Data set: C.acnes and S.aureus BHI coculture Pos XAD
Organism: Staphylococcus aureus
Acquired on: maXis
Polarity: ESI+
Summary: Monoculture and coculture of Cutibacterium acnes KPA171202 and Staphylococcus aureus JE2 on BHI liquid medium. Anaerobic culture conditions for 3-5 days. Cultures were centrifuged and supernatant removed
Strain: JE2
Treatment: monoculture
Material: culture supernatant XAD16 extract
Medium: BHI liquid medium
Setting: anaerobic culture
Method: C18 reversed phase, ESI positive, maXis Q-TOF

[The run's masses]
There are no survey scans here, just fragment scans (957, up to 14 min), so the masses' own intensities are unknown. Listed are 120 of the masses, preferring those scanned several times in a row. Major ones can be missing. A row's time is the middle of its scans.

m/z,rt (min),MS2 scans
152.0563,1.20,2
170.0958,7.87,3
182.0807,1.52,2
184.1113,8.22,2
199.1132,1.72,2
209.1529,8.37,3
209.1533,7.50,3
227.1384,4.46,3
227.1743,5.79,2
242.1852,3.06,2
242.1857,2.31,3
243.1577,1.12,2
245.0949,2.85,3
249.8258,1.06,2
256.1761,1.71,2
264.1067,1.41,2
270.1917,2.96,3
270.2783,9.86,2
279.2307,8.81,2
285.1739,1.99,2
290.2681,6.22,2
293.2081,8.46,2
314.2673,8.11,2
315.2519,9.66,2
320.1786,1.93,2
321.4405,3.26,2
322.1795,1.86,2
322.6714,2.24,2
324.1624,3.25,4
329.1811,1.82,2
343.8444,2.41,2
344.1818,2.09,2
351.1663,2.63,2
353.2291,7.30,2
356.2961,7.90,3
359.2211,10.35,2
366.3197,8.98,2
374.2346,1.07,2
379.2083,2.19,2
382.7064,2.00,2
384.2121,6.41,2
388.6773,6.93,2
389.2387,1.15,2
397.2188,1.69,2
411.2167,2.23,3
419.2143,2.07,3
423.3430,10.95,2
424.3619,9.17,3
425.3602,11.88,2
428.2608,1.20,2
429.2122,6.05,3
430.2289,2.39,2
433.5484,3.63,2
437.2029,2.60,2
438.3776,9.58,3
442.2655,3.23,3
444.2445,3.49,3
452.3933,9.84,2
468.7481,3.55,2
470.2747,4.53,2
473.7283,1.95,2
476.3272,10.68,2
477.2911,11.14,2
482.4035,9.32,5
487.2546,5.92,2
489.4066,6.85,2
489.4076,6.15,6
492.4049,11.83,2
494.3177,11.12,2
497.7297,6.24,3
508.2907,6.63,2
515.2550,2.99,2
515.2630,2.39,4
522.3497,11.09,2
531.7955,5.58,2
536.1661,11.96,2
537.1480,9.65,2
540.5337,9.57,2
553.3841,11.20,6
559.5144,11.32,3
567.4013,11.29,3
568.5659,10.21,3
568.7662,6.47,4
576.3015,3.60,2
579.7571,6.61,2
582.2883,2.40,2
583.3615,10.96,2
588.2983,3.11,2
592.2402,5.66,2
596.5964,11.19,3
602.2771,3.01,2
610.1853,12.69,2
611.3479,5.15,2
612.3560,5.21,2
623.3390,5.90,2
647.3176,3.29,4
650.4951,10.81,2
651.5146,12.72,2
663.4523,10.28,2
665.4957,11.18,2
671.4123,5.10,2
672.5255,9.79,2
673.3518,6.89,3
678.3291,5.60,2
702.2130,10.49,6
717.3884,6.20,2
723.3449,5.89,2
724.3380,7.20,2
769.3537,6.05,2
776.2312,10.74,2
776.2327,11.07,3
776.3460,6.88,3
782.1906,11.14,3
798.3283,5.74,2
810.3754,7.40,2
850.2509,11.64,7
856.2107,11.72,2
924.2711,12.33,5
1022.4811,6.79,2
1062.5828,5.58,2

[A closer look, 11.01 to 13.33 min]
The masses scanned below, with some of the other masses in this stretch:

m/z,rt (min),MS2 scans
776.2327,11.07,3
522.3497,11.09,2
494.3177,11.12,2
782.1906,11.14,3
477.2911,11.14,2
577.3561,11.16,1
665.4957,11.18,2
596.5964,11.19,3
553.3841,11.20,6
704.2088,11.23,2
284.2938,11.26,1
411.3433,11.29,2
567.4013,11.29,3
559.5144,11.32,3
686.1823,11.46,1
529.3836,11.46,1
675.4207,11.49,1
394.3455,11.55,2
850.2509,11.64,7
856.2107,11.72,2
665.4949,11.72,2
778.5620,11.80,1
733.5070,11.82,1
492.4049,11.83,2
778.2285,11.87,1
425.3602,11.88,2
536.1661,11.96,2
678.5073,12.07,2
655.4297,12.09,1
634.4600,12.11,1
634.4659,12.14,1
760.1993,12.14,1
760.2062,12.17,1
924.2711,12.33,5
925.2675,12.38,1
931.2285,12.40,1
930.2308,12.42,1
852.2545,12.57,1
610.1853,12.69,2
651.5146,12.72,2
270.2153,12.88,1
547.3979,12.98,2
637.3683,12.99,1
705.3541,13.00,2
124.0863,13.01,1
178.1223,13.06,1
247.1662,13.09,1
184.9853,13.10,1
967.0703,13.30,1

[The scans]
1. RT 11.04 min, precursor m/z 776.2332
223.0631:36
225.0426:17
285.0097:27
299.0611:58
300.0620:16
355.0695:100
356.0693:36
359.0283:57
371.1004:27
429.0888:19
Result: Likely siloxane background ion. Confidence 0.95.

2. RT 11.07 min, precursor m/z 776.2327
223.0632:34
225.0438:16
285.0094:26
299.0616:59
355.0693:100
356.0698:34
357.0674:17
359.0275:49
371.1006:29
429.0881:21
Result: Likely siloxane background ion. Confidence 0.95.

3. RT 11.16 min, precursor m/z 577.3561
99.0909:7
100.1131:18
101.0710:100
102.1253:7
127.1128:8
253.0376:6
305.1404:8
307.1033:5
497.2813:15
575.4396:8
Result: Fragments with one fitting formula: 101.0710 C4H9N2O+, 99.0909 C5H11N2+.

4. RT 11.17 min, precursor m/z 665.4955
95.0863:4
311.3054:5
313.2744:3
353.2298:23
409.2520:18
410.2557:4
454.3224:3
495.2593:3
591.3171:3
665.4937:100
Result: Fragment formulas: 409.2520 C21H38NaO6+, 313.2744 C19H37O3+. Tentative composition C37H70NaO8+. Confidence 0.77.

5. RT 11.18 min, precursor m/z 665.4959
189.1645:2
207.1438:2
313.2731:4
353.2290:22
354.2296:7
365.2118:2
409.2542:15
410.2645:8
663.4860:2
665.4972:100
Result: Assigned ions: 409.2542 C21H38NaO6+, 313.2731 C19H37O3+. Tentative composition C37H70NaO8+. Confidence 0.77.

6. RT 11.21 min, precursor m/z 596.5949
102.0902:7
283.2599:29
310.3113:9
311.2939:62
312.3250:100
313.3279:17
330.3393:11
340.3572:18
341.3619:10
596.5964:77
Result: Fragment formulas: 312.3250 C20H42NO+, 311.2939 C20H39O2+. The ion is C38H78NO3+. Confidence 1.00. Class: Fatty Acyls.

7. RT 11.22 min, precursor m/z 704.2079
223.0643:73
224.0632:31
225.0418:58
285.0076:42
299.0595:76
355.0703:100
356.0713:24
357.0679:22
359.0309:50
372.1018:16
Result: Likely siloxane background ion. Confidence 0.95.

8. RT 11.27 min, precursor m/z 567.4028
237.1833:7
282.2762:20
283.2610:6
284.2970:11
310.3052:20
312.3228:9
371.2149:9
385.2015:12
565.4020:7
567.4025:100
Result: Tentative composition C36H55O5+. The call may need more than this one scan.

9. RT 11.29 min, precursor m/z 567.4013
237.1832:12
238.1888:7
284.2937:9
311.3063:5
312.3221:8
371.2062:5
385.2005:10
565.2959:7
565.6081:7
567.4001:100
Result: Unassigned.

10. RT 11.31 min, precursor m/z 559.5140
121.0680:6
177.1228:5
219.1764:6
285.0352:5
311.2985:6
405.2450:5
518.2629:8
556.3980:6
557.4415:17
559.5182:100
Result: Tentative composition C34H68N2NaO2+. Another ion of the same compound would help confirm this.

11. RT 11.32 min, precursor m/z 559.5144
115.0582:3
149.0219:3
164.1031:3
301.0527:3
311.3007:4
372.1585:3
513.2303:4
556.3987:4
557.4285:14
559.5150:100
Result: The ion is C34H68N2NaO2+. Another ion of the same compound would help confirm this.

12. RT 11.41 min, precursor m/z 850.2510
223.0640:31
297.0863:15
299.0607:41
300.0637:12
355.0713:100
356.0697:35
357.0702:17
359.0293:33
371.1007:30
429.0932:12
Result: Likely siloxane background ion. Confidence 0.95.

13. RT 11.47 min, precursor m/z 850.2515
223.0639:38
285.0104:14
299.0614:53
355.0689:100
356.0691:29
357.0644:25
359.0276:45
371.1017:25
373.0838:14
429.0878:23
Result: Likely siloxane background ion. Confidence 0.95.

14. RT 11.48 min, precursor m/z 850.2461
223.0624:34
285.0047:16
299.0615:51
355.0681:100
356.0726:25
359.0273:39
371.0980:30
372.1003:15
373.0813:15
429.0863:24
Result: Likely siloxane background ion. Confidence 0.95.

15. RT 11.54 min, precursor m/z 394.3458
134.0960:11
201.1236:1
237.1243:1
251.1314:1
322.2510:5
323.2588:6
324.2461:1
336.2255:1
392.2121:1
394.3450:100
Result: Tentatively DODPA, CC(C)(C)CC(C)(C)c1ccc(Nc2ccc(C(C)(C)CC(C)(C)C)cc2)cc1 or a related isomer (C28H43N, [M+H]+). The call may need more than this one scan. Confidence 0.54.
Possible structures for C28H43N [M+H]+ (probability):
DODPA, CC(C)(C)CC(C)(C)c1ccc(Nc2ccc(C(C)(C)CC(C)(C)C)cc2)cc1: 36%
other: 64%

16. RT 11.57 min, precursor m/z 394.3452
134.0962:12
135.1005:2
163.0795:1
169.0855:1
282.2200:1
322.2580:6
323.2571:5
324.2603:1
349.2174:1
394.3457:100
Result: Tentative composition C28H44N+. The call may need more than this one scan.

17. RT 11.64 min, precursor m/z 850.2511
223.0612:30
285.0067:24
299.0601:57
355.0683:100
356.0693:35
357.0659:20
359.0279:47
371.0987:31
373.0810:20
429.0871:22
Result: Likely siloxane background ion. Confidence 0.95.

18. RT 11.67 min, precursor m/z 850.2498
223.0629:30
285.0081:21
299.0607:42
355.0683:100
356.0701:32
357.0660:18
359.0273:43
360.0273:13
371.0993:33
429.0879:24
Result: Likely siloxane background ion. Confidence 0.95.

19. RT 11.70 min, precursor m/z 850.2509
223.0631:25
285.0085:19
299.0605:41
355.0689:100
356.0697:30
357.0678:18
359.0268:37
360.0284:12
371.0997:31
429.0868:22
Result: Likely siloxane background ion. Confidence 0.95.

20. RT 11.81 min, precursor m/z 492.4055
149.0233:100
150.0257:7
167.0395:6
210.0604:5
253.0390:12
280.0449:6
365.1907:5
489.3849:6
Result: Tentative composition C30H54NO4+. A better scan would help confirm this. Confidence 0.73.
Possible structures for C30H50O4 [M+NH4]+ (probability):
Diundecyl phthalate, CCCCCCCCCCCOC(=O)c1ccccc1C(=O)OCCCCCCCCCCC: 11%
other: 89%

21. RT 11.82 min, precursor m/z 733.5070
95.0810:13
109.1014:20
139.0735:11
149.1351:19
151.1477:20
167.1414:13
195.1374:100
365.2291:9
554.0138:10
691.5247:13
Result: Fragments with one fitting formula: 151.1477 C11H19+, 109.1014 C8H13+.

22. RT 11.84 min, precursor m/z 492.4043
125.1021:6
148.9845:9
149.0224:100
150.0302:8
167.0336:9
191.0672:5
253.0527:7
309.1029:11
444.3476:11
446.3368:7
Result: Peaks explained: 444.3476 C28H46NO3+, 149.0224 C8H5O3+. Tentative composition C30H54NO4+. Confidence 0.75. Class: Benzene and substituted derivatives.
Possible structures for C30H50O4 [M+NH4]+ (probability):
Diundecyl phthalate, CCCCCCCCCCCOC(=O)c1ccccc1C(=O)OCCCCCCCCCCC: 18%
bis(9-methyldecyl) benzene-1,2-dicarboxylate, CC(C)CCCCCCCCOC(=O)c1ccccc1C(=O)OCCCCCCCCC(C)C: 3%
other: 79%

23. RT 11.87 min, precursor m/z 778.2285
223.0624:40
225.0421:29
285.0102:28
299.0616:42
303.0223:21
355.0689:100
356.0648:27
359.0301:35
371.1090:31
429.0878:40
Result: Likely siloxane background ion. Confidence 0.95.

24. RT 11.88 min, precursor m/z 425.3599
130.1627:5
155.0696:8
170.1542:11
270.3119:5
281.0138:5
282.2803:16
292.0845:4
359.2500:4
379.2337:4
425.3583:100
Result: Fragments with one fitting formula: 170.1542 C10H20NO+.

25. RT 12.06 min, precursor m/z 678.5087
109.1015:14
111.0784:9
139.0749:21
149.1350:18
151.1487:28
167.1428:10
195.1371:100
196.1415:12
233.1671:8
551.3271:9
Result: Fragments with one fitting formula: 167.1428 C11H19O+, 109.1015 C8H13+.

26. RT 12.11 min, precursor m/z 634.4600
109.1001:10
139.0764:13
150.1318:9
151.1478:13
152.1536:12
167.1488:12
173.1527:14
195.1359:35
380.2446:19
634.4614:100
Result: Fragments with one fitting formula: 151.1478 C11H19+, 109.1001 C8H13+.

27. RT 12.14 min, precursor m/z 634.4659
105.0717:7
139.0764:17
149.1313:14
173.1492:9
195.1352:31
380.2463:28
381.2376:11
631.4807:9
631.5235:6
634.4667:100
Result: Fragments with one fitting formula: 149.1313 C11H17+.

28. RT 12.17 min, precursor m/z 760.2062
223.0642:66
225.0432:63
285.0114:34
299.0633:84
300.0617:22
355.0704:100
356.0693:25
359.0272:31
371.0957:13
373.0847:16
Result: Likely siloxane background ion. Confidence 0.95.

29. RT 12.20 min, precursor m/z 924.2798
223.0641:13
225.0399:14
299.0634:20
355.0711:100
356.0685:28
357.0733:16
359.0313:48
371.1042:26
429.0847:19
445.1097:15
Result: Likely siloxane background ion. Confidence 0.95.

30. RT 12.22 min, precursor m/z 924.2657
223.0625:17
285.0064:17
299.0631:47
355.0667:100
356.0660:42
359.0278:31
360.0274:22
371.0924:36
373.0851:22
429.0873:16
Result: Likely siloxane background ion. Confidence 0.95.

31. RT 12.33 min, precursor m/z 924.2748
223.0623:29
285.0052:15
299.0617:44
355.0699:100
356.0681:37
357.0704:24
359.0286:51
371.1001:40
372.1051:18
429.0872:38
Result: Likely siloxane background ion. Confidence 0.95.

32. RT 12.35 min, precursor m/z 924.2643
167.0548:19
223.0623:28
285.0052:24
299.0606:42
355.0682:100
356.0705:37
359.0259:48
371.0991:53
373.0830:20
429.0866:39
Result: Likely siloxane background ion. Confidence 0.95.

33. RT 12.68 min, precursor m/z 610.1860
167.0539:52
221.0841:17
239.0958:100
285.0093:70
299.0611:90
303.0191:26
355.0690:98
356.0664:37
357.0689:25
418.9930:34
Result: Likely siloxane background ion. Confidence 0.95.

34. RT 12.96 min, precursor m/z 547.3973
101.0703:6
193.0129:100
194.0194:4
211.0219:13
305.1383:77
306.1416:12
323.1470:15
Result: Peaks explained: 323.1470 C17H23O6+, 305.1383 C17H21O5+, 193.0129 C9H5O5+. Likely formula C33H54O6 ([M+H]+, ion C33H55O6+). Confidence 0.97. Class: Benzene and substituted derivatives.
Possible structures for C33H54O6 [M+H]+ (probability):
Tris(2-ethylhexyl)trimellitate, CCCCC(CC)COC(=O)c1ccc(C(=O)OCC(CC)CCCC)c(C(=O)OCC(CC)CCCC)c1: 27%
trioctyl benzene-1,2,4-tricarboxylate, CCCCCCCCOC(=O)c1ccc(C(=O)OCCCCCCCC)c(C(=O)OCCCCCCCC)c1: 19%
tris(6-methylheptyl) benzene-1,2,4-tricarboxylate, CC(C)CCCCCOC(=O)c1ccc(C(=O)OCCCCCC(C)C)c(C(=O)OCCCCCC(C)C)c1: 5%
trioctan-2-yl benzene-1,2,4-tricarboxylate, CCCCCCC(C)OC(=O)c1ccc(C(=O)OC(C)CCCCCC)c(C(=O)OC(C)CCCCCC)c1: 4%
other: 45%

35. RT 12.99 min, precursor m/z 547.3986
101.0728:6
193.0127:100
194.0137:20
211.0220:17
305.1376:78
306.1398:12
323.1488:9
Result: Fragment formulas: 323.1488 C17H23O6+, 305.1376 C17H21O5+, 211.0220 C9H7O6+, 193.0127 C9H5O5+. Likely formula C33H54O6 ([M+H]+, ion C33H55O6+). Confidence 0.96. Class: Benzene and substituted derivatives.
Possible structures for C33H54O6 [M+H]+ (probability):
Tris(2-ethylhexyl)trimellitate, CCCCC(CC)COC(=O)c1ccc(C(=O)OCC(CC)CCCC)c(C(=O)OCC(CC)CCCC)c1: 27%
trioctyl benzene-1,2,4-tricarboxylate, CCCCCCCCOC(=O)c1ccc(C(=O)OCCCCCCCC)c(C(=O)OCCCCCCCC)c1: 19%
tris(6-methylheptyl) benzene-1,2,4-tricarboxylate, CC(C)CCCCCOC(=O)c1ccc(C(=O)OCCCCCC(C)C)c(C(=O)OCCCCCC(C)C)c1: 5%
trioctan-2-yl benzene-1,2,4-tricarboxylate, CCCCCCC(C)OC(=O)c1ccc(C(=O)OC(C)CCCCCC)c(C(=O)OC(C)CCCCCC)c1: 4%
other: 45%

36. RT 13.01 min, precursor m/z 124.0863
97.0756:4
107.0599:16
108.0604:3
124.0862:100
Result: Assigned product ions: 107.0599 C6H7N2+, 97.0756 C5H9N2+. Likely formula C6H9N3 ([M+H]+, ion C6H10N3+). Confidence 0.97.
Possible structures for C6H9N3 [M+H]+ (probability):
benzene-1,3,5-triamine, Nc1cc(N)cc(N)c1: 35%
benzene-1,2,4-triamine, Nc1ccc(N)c(N)c1: 9%
3H-azepine-4,5-diamine, NC1=C(N)CC=NC=C1: 3%
other: 53%

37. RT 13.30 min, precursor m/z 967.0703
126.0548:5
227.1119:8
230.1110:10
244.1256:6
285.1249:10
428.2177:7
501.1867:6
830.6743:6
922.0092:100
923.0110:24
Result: Losses from the precursor: C2H7N to 922.0092. Fragments with one fitting formula: 126.0548 C6H8NO2+.

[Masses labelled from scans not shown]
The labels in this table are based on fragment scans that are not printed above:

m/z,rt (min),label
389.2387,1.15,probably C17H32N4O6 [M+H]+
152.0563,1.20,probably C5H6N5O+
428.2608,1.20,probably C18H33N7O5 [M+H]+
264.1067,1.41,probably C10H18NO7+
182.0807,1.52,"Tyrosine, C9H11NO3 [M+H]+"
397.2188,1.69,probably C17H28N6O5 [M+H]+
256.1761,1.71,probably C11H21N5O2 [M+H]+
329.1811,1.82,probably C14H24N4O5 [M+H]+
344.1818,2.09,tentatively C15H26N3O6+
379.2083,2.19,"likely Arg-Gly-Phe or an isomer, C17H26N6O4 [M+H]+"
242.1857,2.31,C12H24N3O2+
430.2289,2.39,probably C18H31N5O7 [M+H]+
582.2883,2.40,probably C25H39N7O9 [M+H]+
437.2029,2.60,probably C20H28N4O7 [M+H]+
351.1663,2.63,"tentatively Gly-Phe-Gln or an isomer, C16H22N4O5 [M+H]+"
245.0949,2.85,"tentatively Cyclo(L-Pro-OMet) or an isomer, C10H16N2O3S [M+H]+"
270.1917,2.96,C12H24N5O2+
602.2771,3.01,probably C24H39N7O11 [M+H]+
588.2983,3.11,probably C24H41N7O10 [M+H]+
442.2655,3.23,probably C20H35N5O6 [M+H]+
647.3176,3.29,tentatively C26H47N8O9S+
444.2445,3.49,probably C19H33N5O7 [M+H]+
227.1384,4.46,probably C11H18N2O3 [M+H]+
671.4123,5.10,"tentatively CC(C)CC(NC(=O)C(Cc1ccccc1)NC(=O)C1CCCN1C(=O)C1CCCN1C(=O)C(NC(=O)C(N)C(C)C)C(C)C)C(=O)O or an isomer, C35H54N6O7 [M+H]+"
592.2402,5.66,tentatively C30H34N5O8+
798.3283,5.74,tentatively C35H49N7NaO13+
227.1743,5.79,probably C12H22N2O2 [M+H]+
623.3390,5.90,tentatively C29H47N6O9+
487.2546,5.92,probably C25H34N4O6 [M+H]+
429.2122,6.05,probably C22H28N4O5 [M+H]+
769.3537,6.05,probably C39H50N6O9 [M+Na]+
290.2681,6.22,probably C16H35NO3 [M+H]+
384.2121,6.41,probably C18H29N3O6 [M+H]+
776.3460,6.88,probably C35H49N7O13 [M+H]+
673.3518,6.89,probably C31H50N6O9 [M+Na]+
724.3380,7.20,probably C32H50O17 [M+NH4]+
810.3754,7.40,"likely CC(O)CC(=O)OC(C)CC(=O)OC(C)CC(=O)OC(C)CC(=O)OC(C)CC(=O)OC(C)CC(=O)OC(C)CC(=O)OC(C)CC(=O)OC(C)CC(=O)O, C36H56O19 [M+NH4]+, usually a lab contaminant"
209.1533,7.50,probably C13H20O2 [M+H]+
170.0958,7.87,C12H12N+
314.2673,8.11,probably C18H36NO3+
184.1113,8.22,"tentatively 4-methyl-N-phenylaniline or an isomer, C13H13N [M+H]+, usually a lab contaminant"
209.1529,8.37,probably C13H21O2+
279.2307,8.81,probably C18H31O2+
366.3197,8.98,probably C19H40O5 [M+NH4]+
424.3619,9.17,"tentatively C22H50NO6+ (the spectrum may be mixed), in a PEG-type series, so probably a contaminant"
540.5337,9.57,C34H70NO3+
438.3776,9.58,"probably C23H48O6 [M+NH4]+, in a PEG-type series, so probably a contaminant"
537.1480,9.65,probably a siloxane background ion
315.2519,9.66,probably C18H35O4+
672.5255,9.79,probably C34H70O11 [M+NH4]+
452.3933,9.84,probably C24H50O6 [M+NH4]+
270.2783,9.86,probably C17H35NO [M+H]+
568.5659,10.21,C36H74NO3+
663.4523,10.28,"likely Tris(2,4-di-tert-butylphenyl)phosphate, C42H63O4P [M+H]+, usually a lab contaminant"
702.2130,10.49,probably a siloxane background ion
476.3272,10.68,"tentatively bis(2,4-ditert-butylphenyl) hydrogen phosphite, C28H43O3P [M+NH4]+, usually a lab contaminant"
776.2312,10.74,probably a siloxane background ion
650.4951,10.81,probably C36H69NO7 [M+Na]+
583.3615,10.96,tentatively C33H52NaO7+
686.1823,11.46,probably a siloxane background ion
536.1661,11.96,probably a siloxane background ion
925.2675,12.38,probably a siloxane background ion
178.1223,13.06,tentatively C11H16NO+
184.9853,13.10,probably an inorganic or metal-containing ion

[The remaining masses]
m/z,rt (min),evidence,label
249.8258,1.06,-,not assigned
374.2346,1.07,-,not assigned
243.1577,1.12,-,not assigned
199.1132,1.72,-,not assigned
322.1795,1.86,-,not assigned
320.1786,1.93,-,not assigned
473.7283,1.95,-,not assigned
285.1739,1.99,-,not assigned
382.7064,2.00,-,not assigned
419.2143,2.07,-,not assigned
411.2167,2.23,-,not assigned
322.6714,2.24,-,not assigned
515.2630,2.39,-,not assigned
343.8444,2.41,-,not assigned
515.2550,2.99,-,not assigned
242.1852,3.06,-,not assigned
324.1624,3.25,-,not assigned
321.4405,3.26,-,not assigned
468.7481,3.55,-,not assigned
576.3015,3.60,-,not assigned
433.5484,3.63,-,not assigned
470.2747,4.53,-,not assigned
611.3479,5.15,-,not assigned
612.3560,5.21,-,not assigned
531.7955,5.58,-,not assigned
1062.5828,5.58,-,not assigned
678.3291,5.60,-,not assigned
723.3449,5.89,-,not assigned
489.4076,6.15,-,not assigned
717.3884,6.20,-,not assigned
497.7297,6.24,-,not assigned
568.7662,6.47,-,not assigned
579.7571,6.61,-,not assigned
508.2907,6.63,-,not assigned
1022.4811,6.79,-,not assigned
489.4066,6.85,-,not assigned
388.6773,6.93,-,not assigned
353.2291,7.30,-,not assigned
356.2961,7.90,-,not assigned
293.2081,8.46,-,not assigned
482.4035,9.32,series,"probably a PEG-type polymer or detergent, in a series 44.026 Da apart in neutral mass"
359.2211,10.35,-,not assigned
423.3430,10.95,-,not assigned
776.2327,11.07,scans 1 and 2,probably a siloxane background ion
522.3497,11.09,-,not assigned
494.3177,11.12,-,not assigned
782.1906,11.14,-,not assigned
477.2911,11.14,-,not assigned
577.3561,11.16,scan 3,not assigned
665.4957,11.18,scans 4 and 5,tentatively C37H70NaO8+
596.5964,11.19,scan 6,C38H78NO3+
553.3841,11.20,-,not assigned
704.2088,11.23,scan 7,probably a siloxane background ion
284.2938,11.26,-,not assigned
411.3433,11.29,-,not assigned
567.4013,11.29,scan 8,tentatively C36H55O5+
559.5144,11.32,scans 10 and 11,tentatively C34H68N2NaO2+
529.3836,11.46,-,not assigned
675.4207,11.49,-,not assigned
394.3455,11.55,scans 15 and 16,"tentatively DODPA or an isomer, C28H43N [M+H]+, usually a lab contaminant"
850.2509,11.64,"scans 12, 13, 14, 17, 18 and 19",probably a siloxane background ion
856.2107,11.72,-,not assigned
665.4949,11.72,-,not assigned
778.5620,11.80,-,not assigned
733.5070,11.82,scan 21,not assigned
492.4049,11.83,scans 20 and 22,tentatively C30H54NO4+
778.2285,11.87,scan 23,probably a siloxane background ion
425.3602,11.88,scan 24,not assigned
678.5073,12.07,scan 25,not assigned
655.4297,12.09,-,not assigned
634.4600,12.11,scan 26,not assigned
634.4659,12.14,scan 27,not assigned
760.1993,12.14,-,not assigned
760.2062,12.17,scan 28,probably a siloxane background ion
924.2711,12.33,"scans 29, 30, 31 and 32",probably a siloxane background ion
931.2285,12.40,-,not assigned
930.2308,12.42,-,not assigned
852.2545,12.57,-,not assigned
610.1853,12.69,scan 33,probably a siloxane background ion
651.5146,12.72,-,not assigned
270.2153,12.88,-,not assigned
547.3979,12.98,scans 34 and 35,probably C33H54O6 [M+H]+
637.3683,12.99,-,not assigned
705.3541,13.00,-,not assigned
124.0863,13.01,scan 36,probably C6H9N3 [M+H]+
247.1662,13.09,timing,probably [2M+H]+ of the molecule that gives 124.0863 (C6H9N3)
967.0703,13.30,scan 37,not assigned

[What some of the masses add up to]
- At 13.01 min, 2 masses probably come from one molecule, C6H9N3: 124.0863 [M+H]+ and 247.1662 [2M+H]+.